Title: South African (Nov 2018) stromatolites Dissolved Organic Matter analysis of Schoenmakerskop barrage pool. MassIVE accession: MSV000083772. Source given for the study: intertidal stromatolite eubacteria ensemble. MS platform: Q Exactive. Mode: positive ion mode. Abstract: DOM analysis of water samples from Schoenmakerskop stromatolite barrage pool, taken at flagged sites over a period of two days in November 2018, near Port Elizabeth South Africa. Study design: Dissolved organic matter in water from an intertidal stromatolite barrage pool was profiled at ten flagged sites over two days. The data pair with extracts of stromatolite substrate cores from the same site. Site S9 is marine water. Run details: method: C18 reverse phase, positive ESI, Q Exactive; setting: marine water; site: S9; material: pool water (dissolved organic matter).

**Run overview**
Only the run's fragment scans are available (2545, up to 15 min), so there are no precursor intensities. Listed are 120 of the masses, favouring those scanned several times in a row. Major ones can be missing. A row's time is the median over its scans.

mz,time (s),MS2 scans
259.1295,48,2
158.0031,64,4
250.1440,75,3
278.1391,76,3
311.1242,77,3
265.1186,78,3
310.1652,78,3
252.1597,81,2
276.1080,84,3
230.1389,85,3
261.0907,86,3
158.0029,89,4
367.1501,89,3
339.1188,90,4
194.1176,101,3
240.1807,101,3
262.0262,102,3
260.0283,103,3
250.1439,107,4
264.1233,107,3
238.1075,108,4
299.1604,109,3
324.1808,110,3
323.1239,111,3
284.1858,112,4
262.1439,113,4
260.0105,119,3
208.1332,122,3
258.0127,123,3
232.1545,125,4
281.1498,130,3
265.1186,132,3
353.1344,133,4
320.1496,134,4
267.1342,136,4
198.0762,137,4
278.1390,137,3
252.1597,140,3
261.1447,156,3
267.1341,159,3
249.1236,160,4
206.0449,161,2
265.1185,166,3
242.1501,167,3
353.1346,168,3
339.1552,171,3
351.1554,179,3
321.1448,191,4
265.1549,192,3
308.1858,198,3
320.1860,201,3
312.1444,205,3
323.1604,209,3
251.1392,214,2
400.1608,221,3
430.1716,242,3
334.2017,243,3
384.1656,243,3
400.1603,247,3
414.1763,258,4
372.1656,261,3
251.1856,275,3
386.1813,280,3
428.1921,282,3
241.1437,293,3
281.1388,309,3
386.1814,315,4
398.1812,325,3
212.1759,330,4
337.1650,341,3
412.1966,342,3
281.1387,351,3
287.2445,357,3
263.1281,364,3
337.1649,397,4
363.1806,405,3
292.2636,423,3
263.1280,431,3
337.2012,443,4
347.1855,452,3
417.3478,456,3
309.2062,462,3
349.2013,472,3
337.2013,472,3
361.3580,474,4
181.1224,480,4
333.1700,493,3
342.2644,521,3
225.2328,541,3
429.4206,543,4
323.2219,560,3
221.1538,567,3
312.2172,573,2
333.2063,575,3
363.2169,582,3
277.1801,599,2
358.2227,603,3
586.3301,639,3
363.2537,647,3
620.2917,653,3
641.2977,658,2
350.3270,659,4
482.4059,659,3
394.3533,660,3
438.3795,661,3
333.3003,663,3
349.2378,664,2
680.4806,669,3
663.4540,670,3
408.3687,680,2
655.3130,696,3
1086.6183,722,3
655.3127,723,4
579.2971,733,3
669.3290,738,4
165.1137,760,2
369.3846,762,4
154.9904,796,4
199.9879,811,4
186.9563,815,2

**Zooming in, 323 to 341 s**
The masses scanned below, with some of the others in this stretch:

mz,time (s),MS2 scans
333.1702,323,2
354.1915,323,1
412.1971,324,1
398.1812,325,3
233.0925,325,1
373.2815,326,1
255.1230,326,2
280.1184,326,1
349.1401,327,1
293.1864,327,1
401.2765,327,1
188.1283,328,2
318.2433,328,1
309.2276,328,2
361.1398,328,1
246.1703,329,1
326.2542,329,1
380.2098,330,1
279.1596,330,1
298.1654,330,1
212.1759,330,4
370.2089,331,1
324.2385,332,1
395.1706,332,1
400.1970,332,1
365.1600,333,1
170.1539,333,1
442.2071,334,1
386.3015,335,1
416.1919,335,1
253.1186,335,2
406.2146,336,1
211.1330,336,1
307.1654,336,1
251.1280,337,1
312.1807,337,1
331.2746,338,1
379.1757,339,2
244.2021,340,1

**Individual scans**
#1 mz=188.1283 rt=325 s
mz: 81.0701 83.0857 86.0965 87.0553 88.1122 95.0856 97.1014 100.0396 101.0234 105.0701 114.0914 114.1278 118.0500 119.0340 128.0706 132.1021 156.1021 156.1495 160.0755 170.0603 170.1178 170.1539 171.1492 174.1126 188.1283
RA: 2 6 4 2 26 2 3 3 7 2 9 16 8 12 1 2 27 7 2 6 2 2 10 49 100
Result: Ion C9H18NO3+, likely [M+H]+ of C9H17NO3; structure open. Estimated probability 0.86.
Fragment ions: m/z 83.0857 C6H11+ | m/z 86.0965 C5H12N+ | m/z 88.1122 C5H14N+ | m/z 97.1014 C7H13+ | m/z 100.0396 C4H6NO2+ | m/z 101.0234 C4H5O3+ | m/z 114.0914 C6H12NO+ | m/z 114.1278 C7H16N+ | m/z 118.0500 C4H8NO3+ | m/z 156.1021 C8H14NO2+ | m/z 170.1178 C9H16NO2+ | m/z 174.1126 C8H16NO3+ | m/z 188.1283 C9H18NO3+ precursor

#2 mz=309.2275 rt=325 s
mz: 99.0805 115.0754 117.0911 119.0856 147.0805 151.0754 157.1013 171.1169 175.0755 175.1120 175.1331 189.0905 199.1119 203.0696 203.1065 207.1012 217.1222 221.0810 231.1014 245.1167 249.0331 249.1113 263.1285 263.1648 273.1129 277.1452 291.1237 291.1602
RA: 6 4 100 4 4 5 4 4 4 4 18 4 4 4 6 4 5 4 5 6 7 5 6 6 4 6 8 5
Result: Ion C15H33O6+, likely [M+H]+ of C15H32O6; structure open. Estimated probability 0.97.
Fragment ions: m/z 99.0805 C6H11O+ | m/z 117.0911 C6H13O2+ | m/z 151.0754 C9H11O2+ | m/z 175.1331 C9H19O3+

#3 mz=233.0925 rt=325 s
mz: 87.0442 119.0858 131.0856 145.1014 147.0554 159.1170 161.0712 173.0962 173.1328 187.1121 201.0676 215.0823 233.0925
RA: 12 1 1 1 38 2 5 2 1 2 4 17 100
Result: Ion C12H13N2O3+, likely [M+H]+ of C12H12N2O3; structure open. Estimated probability 0.96.
Fragment ions: m/z 87.0442 C4H7O2+ | m/z 147.0554 C8H7N2O+ | m/z 161.0712 C9H9N2O+ | m/z 215.0823 C12H11N2O2+ | m/z 233.0925 C12H13N2O3+ precursor

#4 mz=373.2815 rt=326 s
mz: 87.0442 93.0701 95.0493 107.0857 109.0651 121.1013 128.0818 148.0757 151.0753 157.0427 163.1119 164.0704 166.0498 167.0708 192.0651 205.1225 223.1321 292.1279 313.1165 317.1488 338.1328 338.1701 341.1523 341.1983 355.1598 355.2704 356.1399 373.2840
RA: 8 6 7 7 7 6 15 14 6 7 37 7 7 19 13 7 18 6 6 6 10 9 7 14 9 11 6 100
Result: Losses from the precursor: H2O to 355.2704. Ranked ion formulas (unconfirmed): C18H37N4O4+ 0.72. If right, neutral C18H36N4O4, [M+H]+. If C18H37N4O4+: peaks explained: 355.2704 C18H35N4O3+, 205.1225 C13H17O2+, 192.0651 C10H10NO3+, 167.0708 C9H11O3+, 166.0498 C8H8NO3+, 164.0704 C9H10NO2+, 163.1119 C11H15O+, 151.0753 C9H11O2+, 148.0757 C9H10NO+, 128.0818 C5H10N3O+, 121.1013 C9H13+, 109.0651 C7H9O+, 107.0857 C8H11+, 95.0493 C6H7O+, 93.0701 C7H9+, 87.0442 C4H7O2+.

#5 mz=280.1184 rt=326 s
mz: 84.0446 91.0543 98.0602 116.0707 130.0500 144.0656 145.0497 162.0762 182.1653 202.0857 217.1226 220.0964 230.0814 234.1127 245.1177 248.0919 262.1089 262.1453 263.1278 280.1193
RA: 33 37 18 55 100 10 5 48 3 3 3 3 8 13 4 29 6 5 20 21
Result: Ion C14H18NO5+, likely [M+H]+ of C14H17NO5; structure open. Estimated probability 0.99. Class: Carboxylic acids and derivatives.
Chance of each structure for C14H17NO5 [M+H]+: 5-methoxy-5-oxo-2-[(2-phenylacetyl)amino]pentanoic acid, COC(=O)CCC(NC(=O)Cc1ccccc1)C(=O)O, p=10% | 2-[(2-phenylacetyl)amino]hexanedioic acid, O=C(O)CCCC(NC(=O)Cc1ccccc1)C(=O)O, p=6% | other, p=84%
Fragment ions: m/z 84.0446 C4H6NO+ | m/z 91.0543 C7H7+ | m/z 98.0602 C5H8NO+ | m/z 116.0707 C5H10NO2+ | m/z 130.0500 C5H8NO3+ | m/z 144.0656 C6H10NO3+ | m/z 145.0497 C6H9O4+ | m/z 162.0762 C6H12NO4+ | m/z 230.0814 C13H12NO3+ | m/z 234.1127 C13H16NO3+ | m/z 248.0919 C13H14NO4+ | m/z 280.1193 C14H18NO5+ precursor

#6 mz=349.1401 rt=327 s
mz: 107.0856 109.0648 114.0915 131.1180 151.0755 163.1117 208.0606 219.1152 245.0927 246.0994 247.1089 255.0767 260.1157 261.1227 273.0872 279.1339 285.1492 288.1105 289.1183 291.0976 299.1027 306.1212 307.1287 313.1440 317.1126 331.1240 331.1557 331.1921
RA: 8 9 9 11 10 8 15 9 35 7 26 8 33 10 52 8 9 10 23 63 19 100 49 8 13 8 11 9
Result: Ion formula probably C17H21N2O6+. Estimated probability 0.79.
Fragment ions: m/z 107.0856 C8H11+ | m/z 109.0648 C7H9O+ | m/z 114.0915 C6H12NO+ | m/z 131.1180 C6H15N2O+ | m/z 151.0755 C9H11O2+ | m/z 163.1117 C11H15O+ | m/z 208.0606 C10H10NO4+ | m/z 245.0927 C13H13N2O3+ | m/z 255.0767 C14H11N2O3+ | m/z 260.1157 C14H16N2O3+• | m/z 261.1227 C14H17N2O3+ | m/z 273.0872 C14H13N2O4+ | m/z 279.1339 C14H19N2O4+ | m/z 289.1183 C15H17N2O4+ | m/z 291.0976 C14H15N2O5+ | m/z 299.1027 C16H15N2O4+ | m/z 306.1212 C15H18N2O5+• | m/z 307.1287 C15H19N2O5+ | m/z 317.1126 C16H17N2O5+

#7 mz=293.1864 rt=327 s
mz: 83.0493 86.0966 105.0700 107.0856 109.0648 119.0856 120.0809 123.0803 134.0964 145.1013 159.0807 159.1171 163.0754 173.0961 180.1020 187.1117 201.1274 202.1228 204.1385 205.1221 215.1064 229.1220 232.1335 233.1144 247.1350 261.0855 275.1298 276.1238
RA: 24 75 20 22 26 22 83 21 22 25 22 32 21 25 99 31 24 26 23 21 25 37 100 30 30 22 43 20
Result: Ion formula probably C16H25N2O3+. Estimated probability 0.57.
Chance of each structure for C16H24N2O3 [M+H]+: COC(=O)C(Cc1ccccc1)NC(=O)C(N)CC(C)C, p=38% | other, p=62%
Fragment ions: m/z 83.0493 C5H7O+ | m/z 86.0966 C5H12N+ | m/z 105.0700 C8H9+ | m/z 107.0856 C8H11+ | m/z 109.0648 C7H9O+ | m/z 119.0856 C9H11+ | m/z 120.0809 C8H10N+ | m/z 123.0803 C8H11O+ | m/z 134.0964 C9H12N+ | m/z 145.1013 C11H13+ | m/z 159.0807 C11H11O+ | m/z 159.1171 C12H15+ | m/z 163.0754 C10H11O2+ | m/z 173.0961 C12H13O+ | m/z 180.1020 C10H14NO2+ | m/z 187.1117 C13H15O+ | m/z 201.1274 C14H17O+ | m/z 202.1228 C13H16NO+ | m/z 204.1385 C13H18NO+ | m/z 205.1221 C13H17O2+ | m/z 215.1064 C14H15O2+ | m/z 229.1220 C15H17O2+ | m/z 232.1335 C14H18NO2+

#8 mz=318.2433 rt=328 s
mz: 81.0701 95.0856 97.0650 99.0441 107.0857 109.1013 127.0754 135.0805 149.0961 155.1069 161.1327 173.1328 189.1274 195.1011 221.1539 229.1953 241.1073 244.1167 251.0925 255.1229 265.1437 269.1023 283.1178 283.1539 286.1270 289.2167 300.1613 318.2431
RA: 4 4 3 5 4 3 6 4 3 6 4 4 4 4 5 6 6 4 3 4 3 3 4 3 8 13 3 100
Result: Ion formula probably C20H32NO2+. Estimated probability 0.85.
Fragment ions: m/z 81.0701 C6H9+ | m/z 95.0856 C7H11+ | m/z 97.0650 C6H9O+ | m/z 99.0441 C5H7O2+ | m/z 107.0857 C8H11+ | m/z 109.1013 C8H13+ | m/z 127.0754 C7H11O2+ | m/z 135.0805 C9H11O+ | m/z 149.0961 C10H13O+ | m/z 155.1069 C9H15O2+ | m/z 161.1327 C12H17+ | m/z 173.1328 C13H17+ | m/z 189.1274 C13H17O+ | m/z 221.1539 C14H21O2+ | m/z 229.1953 C17H25+ | m/z 289.2167 C19H29O2+ | m/z 318.2431 C20H32NO2+ precursor

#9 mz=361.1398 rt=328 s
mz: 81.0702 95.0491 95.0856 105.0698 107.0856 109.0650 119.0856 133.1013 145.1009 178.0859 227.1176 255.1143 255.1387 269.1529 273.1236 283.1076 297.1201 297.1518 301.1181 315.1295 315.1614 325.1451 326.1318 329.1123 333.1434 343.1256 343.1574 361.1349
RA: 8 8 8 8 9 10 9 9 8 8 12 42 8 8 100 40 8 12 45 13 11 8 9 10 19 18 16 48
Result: Ion C18H21N2O6+, likely [M+H]+ of C18H20N2O6; structure open. This scan alone may not settle the call. Estimated probability 0.89.
Chance of each structure for C18H20N2O6 [M+H]+: CC1=C(CCC(=O)O)C(=Cc2[nH]c(C=O)c(C)c2CCC(=O)O)NC1=O (in silico), p=8% | Cc1c(-c2[nH]c(C=O)c(CCC(=O)O)c2C)[nH]c(C=O)c1CCC(=O)O (in silico), p=3% | Cc1c(C=O)[nH]c(-c2[nH]c(C=O)c(C)c2CCC(=O)O)c1CCC(=O)O (in silico), p=3% | other, p=86%
Fragment ions: m/z 81.0702 C6H9+ | m/z 95.0491 C6H7O+ | m/z 95.0856 C7H11+ | m/z 105.0698 C8H9+ | m/z 107.0856 C8H11+ | m/z 109.0650 C7H9O+ | m/z 119.0856 C9H11+ | m/z 133.1013 C10H13+ | m/z 145.1009 C11H13+ | m/z 178.0859 C10H12NO2+ | m/z 227.1176 C14H15N2O+ | m/z 255.1387 C17H19O2+ | m/z 273.1236 C15H17N2O3+ | m/z 283.1076 C16H15N2O3+ | m/z 301.1181 C16H17N2O4+ | m/z 329.1123 C17H17N2O5+ | m/z 333.1434 C17H21N2O5+

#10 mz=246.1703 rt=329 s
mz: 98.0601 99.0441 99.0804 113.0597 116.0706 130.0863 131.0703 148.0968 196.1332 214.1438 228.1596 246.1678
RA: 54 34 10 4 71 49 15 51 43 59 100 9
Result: The ion is C12H24NO4+. Estimated probability 1.00.
Fragment ions: m/z 98.0601 C5H8NO+ | m/z 99.0441 C5H7O2+ | m/z 99.0804 C6H11O+ | m/z 113.0597 C6H9O2+ | m/z 116.0706 C5H10NO2+ | m/z 130.0863 C6H12NO2+ | m/z 131.0703 C6H11O3+ | m/z 148.0968 C6H14NO3+ | m/z 196.1332 C11H18NO2+ | m/z 214.1438 C11H20NO3+ | m/z 228.1596 C12H22NO3+ | m/z 246.1678 C12H24NO4+ precursor

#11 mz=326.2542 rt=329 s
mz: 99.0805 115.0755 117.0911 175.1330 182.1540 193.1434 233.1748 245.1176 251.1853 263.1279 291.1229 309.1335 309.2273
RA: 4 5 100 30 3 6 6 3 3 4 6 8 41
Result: Appears at about the same time as scan 2, and together they fit one molecule, C15H32O6, as [M+H]+ there and [M+NH4]+ here. The ion is then C15H36NO6+.
Fragment ions: m/z 99.0805 C6H11O+ | m/z 115.0755 C6H11O2+ | m/z 117.0911 C6H13O2+ | m/z 175.1330 C9H19O3+ | m/z 193.1434 C9H21O4+ | m/z 233.1748 C12H25O4+ | m/z 309.2273 C15H33O6+

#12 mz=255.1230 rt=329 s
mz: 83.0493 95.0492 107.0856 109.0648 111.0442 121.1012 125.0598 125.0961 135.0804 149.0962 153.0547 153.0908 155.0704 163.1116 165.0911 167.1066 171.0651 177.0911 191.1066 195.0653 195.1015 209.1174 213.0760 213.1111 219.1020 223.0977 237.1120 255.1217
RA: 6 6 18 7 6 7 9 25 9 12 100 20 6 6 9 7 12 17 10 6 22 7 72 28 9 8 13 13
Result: The ion is C13H19O5+. Estimated probability 0.99.
Fragment ions: m/z 83.0493 C5H7O+ | m/z 95.0492 C6H7O+ | m/z 107.0856 C8H11+ | m/z 109.0648 C7H9O+ | m/z 111.0442 C6H7O2+ | m/z 121.1012 C9H13+ | m/z 125.0598 C7H9O2+ | m/z 125.0961 C8H13O+ | m/z 135.0804 C9H11O+ | m/z 149.0962 C10H13O+ | m/z 153.0547 C8H9O3+ | m/z 153.0908 C9H13O2+ | m/z 155.0704 C8H11O3+ | m/z 163.1116 C11H15O+ | m/z 165.0911 C10H13O2+ | m/z 167.1066 C10H15O2+ | m/z 171.0651 C8H11O4+ | m/z 177.0911 C11H13O2+ | m/z 191.1066 C12H15O2+ | m/z 195.0653 C10H11O4+ | m/z 195.1015 C11H15O3+ | m/z 209.1174 C12H17O3+ | m/z 213.0760 C10H13O5+ | m/z 219.1020 C13H15O3+ | m/z 237.1120 C13H17O4+ | m/z 255.1217 C13H19O5+ precursor

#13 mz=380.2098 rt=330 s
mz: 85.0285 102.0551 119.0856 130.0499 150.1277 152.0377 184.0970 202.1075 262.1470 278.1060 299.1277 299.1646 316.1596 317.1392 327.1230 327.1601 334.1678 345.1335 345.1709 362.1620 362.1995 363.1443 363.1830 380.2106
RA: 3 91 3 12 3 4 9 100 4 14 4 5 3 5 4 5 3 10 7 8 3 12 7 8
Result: Ranked ion formulas (unconfirmed): C17H34NO6S+ 0.82. If right, neutral C17H33NO6S, [M+H]+. If C17H34NO6S+: peaks explained: 363.1830 C17H31O6S+, 278.1060 C11H20NO5S+, 262.1470 C12H24NO3S+, 202.1075 C9H16NO4+, 184.0970 C9H14NO3+, 130.0499 C5H8NO3+, 102.0551 C4H8NO2+.

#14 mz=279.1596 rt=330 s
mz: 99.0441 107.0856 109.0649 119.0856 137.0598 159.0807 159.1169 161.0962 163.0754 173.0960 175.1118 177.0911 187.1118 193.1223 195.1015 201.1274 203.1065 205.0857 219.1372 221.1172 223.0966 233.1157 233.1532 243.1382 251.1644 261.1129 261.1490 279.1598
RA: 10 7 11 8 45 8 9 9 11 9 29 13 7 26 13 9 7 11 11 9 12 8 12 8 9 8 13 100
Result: The ion is best explained as C16H23O4+.
Fragment ions: m/z 99.0441 C5H7O2+ | m/z 107.0856 C8H11+ | m/z 109.0649 C7H9O+ | m/z 119.0856 C9H11+ | m/z 137.0598 C8H9O2+ | m/z 159.0807 C11H11O+ | m/z 159.1169 C12H15+ | m/z 161.0962 C11H13O+ | m/z 163.0754 C10H11O2+ | m/z 173.0960 C12H13O+ | m/z 175.1118 C12H15O+ | m/z 177.0911 C11H13O2+ | m/z 187.1118 C13H15O+ | m/z 193.1223 C12H17O2+ | m/z 195.1015 C11H15O3+ | m/z 201.1274 C14H17O+ | m/z 203.1065 C13H15O2+ | m/z 205.0857 C12H13O3+ | m/z 219.1372 C14H19O2+ | m/z 221.1172 C13H17O3+ | m/z 223.0966 C12H15O4+ | m/z 233.1532 C15H21O2+ | m/z 243.1382 C16H19O2+ | m/z 251.1644 C15H23O3+ | m/z 261.1490 C16H21O3+ | m/z 279.1598 C16H23O4+ precursor

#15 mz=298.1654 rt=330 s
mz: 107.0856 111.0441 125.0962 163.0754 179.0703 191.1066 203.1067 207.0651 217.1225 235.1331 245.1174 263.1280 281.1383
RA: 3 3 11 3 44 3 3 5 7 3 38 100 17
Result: The ion is C15H24NO5+. Estimated probability 1.00.
Fragment ions: m/z 125.0962 C8H13O+ | m/z 179.0703 C10H11O3+ | m/z 217.1225 C14H17O2+ | m/z 245.1174 C15H17O3+ | m/z 263.1280 C15H19O4+ | m/z 281.1383 C15H21O5+

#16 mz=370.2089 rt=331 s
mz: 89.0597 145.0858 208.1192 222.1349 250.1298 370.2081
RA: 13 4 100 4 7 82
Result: Low-mass fragments fit 89.0597 C4H9O2+.

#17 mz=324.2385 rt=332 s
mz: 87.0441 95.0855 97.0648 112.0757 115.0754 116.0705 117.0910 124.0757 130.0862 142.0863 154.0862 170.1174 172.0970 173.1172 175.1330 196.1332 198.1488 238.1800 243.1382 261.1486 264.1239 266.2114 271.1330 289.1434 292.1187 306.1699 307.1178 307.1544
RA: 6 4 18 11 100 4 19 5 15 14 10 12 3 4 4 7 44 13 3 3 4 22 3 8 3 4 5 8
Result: Ion formula probably C15H34NO6+. Estimated probability 0.56.
Fragment ions: m/z 87.0441 C4H7O2+ | m/z 95.0855 C7H11+ | m/z 97.0648 C6H9O+ | m/z 112.0757 C6H10NO+ | m/z 115.0754 C6H11O2+ | m/z 117.0910 C6H13O2+ | m/z 124.0757 C7H10NO+ | m/z 130.0862 C6H12NO2+ | m/z 142.0863 C7H12NO2+ | m/z 154.0862 C8H12NO2+ | m/z 170.1174 C9H16NO2+ | m/z 173.1172 C9H17O3+ | m/z 175.1330 C9H19O3+ | m/z 238.1800 C14H24NO2+

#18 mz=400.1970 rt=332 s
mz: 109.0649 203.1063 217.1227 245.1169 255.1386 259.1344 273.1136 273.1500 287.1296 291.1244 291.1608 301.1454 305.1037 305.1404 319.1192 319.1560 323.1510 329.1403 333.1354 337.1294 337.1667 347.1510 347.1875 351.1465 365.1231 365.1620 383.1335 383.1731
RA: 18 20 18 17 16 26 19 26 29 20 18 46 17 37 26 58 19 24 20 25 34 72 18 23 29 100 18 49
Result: The ion is C19H30NO8+. This scan alone may not settle the call.

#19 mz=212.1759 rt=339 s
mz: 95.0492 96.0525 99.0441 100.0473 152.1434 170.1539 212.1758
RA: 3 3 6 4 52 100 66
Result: The ion is C11H22N3O+. Estimated probability 0.98.
Fragment ions: m/z 152.1434 C10H18N+ | m/z 170.1539 C10H20NO+ | m/z 212.1758 C11H22N3O+ precursor

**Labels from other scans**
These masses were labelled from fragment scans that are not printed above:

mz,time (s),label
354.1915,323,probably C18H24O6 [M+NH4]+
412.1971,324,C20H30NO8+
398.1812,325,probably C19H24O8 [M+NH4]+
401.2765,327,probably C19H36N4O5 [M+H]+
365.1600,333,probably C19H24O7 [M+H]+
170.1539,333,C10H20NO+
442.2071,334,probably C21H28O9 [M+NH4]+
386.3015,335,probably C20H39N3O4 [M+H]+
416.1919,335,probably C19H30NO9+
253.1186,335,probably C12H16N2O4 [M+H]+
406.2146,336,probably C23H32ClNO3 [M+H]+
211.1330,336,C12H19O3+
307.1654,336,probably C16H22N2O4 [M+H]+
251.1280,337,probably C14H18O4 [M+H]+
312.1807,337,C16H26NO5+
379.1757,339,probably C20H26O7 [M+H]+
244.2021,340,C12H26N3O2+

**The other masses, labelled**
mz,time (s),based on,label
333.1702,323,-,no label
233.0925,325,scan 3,probably C12H12N2O3 [M+H]+
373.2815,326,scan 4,no label
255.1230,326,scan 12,C13H19O5+
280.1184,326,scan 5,probably C14H17NO5 [M+H]+
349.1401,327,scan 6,tentatively C17H21N2O6+
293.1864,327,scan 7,tentatively C16H25N2O3+
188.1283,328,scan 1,probably C9H17NO3 [M+H]+
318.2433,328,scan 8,tentatively C20H32NO2+
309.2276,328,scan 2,probably C15H32O6 [M+H]+
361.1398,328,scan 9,probably C18H20N2O6 [M+H]+
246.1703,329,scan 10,C12H24NO4+
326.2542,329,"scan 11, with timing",probably [M+NH4]+ of the molecule that gives 309.2276 (C15H32O6)
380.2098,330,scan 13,no label
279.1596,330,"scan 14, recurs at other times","C16H23O4+ (perhaps background, or a peak's tail)"
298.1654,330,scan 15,C15H24NO5+
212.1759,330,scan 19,C11H22N3O+
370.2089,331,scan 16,no label
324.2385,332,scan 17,tentatively C15H34NO6+
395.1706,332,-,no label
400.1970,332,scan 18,probably C19H30NO8+
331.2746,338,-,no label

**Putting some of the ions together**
- At 328 s, 2 masses probably come from one molecule, C15H32O6: 309.2276 [M+H]+ and 326.2542 [M+NH4]+.